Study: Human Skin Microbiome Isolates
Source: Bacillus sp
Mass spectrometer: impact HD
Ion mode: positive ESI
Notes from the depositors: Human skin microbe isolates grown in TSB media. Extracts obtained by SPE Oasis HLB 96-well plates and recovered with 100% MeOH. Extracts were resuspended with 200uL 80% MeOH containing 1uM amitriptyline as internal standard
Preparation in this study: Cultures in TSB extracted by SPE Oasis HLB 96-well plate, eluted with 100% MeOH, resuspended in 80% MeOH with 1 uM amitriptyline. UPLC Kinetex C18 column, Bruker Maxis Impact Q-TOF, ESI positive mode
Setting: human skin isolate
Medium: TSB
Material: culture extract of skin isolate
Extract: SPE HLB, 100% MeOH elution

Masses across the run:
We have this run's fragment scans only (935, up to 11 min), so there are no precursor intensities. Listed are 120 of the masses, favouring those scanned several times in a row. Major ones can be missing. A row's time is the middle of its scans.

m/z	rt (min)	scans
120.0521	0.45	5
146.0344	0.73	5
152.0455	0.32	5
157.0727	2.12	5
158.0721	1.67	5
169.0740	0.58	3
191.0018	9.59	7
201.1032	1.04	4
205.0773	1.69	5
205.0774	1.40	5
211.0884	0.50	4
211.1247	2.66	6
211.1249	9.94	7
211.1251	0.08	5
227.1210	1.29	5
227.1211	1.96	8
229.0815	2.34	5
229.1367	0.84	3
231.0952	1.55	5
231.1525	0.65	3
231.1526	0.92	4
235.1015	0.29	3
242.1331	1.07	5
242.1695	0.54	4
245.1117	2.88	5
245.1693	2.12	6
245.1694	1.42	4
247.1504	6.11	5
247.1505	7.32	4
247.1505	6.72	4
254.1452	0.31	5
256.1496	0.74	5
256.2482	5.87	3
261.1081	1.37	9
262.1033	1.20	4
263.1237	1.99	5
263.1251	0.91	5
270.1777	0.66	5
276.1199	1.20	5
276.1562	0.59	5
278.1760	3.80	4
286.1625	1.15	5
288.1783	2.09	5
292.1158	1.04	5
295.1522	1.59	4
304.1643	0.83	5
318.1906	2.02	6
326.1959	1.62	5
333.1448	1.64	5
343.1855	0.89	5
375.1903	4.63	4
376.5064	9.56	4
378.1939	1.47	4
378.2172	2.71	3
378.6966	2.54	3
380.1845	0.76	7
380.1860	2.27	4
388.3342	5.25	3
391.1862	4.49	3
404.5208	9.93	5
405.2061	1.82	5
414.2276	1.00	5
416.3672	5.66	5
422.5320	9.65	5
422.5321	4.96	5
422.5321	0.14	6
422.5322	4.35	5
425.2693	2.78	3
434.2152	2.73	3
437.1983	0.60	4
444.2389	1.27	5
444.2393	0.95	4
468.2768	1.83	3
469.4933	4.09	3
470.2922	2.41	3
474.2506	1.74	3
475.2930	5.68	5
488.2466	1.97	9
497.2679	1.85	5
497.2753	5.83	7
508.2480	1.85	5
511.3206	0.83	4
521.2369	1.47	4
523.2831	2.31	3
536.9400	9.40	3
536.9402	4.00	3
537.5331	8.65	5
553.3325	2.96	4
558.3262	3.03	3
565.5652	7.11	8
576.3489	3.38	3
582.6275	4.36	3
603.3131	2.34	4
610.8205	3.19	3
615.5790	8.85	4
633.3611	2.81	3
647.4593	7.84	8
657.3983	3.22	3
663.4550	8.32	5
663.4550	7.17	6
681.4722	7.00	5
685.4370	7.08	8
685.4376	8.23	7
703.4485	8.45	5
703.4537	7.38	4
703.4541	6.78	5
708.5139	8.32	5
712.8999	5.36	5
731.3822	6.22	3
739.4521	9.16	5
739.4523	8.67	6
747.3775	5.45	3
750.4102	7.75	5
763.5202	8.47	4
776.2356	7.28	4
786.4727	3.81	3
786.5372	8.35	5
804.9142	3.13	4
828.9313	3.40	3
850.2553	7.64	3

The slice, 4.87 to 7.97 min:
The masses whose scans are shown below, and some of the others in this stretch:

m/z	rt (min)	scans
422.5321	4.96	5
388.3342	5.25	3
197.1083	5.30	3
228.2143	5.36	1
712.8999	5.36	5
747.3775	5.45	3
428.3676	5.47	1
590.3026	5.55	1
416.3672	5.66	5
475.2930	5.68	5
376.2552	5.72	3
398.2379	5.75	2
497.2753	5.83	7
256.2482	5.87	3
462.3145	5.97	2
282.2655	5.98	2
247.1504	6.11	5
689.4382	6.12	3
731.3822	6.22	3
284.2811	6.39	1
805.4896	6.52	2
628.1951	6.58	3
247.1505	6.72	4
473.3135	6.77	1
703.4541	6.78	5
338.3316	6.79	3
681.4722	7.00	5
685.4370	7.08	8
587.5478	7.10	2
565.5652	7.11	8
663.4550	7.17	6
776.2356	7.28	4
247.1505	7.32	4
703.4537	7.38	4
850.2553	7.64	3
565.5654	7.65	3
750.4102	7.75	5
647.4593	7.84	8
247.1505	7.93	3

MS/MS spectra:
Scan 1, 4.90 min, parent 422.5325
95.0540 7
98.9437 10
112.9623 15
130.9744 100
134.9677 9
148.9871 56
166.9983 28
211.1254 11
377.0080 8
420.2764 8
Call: Reads as inorganic or metal-containing ion. (p = 0.80)

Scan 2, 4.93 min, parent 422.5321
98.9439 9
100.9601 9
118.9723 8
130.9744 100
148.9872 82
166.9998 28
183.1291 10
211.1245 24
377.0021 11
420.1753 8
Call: Reads as inorganic or metal-containing ion. (p = 0.80)

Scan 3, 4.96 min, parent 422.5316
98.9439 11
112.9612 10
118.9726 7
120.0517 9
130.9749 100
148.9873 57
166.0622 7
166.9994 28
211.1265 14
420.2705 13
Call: Reads as inorganic or metal-containing ion. (p = 0.80)

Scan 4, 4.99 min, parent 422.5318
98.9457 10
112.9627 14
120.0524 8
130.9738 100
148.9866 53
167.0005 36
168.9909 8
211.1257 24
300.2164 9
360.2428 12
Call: Reads as inorganic or metal-containing ion. (p = 0.80)

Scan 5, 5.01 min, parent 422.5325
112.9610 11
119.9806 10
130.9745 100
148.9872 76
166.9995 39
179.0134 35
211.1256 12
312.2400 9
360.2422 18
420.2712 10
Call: Reads as inorganic or metal-containing ion. This scan alone may not settle the call. (p = 0.78)

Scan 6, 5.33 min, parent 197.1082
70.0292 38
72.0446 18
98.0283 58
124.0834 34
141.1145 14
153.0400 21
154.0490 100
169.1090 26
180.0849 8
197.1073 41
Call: Not annotated.

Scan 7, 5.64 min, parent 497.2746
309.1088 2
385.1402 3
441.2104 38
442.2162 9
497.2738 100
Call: Tentative composition C26H34N8NaO+. This scan alone may not settle the call.

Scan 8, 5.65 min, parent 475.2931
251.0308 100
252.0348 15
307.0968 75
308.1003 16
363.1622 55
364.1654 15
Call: Tentative composition C26H35N8O+. Another ion of the same compound would help confirm this. Some main peaks are unassigned, so the spectrum may be mixed.

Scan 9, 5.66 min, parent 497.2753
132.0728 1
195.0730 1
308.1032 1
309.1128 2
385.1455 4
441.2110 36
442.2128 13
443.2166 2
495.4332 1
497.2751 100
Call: Tentative composition C26H34N8NaO+. This scan alone may not settle the call. (p = 0.78).
Peak formulas, by exact mass: 441.2110 C22H26N8NaO+ (loss of C4H8); 497.2751 C26H34N8NaO+ precursor

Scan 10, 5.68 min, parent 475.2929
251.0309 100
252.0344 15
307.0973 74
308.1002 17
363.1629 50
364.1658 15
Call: Tentative composition C26H35N8O+. Another ion of the same compound would help confirm this. Some main peaks are unassigned, so the spectrum may be mixed.

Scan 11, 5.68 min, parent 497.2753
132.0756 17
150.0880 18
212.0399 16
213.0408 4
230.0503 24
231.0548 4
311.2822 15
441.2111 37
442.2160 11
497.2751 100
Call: Tentative composition C26H34N8NaO+. This scan alone may not settle the call.

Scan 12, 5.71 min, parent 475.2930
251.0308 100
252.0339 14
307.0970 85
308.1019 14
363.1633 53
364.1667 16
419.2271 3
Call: Tentative composition C26H35N8O+. Another ion of the same compound would help confirm this. Some main peaks are unassigned, so the spectrum may be mixed.

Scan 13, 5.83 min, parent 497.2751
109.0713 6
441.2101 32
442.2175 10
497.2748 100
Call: Tentative composition C27H37N4O5+. This scan alone may not settle the call.

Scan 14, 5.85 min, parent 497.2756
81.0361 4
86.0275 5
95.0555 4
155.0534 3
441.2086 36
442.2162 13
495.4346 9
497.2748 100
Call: Tentative composition C27H37N4O5+. This scan alone may not settle the call.

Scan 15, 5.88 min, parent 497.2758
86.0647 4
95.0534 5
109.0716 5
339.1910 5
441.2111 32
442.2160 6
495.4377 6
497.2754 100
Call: Tentative composition C27H37N4O5+. This scan alone may not settle the call.

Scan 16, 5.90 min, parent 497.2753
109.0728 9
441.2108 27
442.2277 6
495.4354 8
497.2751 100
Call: Tentative composition C27H37N4O5+. This scan alone may not settle the call.

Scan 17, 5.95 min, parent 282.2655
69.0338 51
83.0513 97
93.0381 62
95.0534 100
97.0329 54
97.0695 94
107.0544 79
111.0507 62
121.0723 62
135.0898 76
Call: By mass alone: 69.0338 C4H5O+.

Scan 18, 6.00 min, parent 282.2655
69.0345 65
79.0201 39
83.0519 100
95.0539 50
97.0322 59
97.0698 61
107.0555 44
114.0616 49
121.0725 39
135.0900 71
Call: Not annotated.

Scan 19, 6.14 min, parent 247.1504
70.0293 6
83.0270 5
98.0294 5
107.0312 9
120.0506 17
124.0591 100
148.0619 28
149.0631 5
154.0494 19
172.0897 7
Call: Not annotated.

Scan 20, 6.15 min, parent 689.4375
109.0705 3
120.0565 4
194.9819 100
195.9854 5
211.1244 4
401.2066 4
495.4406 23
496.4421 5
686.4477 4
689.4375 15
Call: Tentative composition C34H67NaO10P+.
Peak formulas, by exact mass: 495.4406 C31H59O4+ (loss of C3H8NaO6P); 689.4375 C34H67NaO10P+ precursor

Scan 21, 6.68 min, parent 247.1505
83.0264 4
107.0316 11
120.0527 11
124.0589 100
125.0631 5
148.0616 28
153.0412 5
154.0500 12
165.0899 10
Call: Unknown.

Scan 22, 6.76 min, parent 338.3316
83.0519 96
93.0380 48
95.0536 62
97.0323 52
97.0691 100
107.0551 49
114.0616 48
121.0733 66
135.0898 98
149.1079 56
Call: No confident match or formula.

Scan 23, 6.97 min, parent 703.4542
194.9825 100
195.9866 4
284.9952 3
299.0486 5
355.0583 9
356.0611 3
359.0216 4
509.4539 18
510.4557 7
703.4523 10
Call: Tentative composition C35H69NaO10P+.
Peak formulas, by exact mass: 509.4539 C30H62NaO4+ (loss of C5H7O6P); 703.4523 C35H69NaO10P+ precursor

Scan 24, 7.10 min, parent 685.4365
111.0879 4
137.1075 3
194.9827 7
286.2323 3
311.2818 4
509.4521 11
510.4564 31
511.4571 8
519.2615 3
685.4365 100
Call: Tentative composition C37H67O7P2+. This scan alone may not settle the call. (p = 0.87).
Peak formulas, by exact mass: 194.9827 CH9O7P2+; 685.4365 C37H67O7P2+ precursor

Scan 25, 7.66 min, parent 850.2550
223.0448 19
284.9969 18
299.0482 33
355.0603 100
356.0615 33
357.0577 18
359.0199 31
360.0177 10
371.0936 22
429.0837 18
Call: Tentative composition C42H44NO18+. Another ion of the same compound would help confirm this. (p = 0.78).
Peak formulas, by exact mass: 223.0448 C7H11O8+; 284.9969 C6H7NO12+•; 360.0177 C9H12O15+•; 429.0837 C24H15NO7+•

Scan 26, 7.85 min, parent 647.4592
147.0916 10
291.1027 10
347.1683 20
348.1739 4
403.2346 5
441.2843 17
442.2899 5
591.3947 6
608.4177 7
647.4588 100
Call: Losses from the precursor: C4H8 to 591.3947. By mass alone: 147.0916 C9H11N2+.

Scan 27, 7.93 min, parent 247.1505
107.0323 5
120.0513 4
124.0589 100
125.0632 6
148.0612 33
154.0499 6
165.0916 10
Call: No annotation.

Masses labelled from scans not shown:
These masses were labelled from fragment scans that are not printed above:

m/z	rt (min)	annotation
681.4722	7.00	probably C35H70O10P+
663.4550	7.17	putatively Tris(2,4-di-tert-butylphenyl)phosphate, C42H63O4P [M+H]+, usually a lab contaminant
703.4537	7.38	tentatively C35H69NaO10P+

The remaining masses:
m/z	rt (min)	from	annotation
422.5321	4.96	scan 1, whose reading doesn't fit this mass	unassigned
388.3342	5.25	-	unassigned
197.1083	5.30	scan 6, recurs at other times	unassigned (perhaps background, or a peak's tail)
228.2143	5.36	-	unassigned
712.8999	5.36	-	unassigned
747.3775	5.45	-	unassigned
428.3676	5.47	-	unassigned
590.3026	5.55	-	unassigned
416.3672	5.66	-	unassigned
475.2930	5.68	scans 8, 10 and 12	tentatively C26H35N8O+ (the spectrum may be mixed)
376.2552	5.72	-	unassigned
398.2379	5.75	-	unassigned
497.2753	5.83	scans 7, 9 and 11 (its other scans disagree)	tentatively C26H34N8NaO+
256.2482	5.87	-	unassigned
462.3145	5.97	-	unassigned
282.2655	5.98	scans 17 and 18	unassigned
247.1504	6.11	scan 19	unassigned
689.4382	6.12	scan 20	tentatively C34H67NaO10P+
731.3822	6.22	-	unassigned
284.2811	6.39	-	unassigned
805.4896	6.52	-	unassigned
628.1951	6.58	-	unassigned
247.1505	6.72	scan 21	unassigned
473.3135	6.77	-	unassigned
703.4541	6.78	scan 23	tentatively C35H69NaO10P+
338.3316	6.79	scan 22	unassigned
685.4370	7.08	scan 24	tentatively C37H67O7P2+
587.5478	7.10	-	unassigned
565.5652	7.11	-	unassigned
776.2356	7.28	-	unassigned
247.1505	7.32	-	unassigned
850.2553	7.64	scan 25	tentatively C42H44NO18+
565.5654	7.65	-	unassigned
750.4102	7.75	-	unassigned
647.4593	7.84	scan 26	unassigned
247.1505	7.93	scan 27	unassigned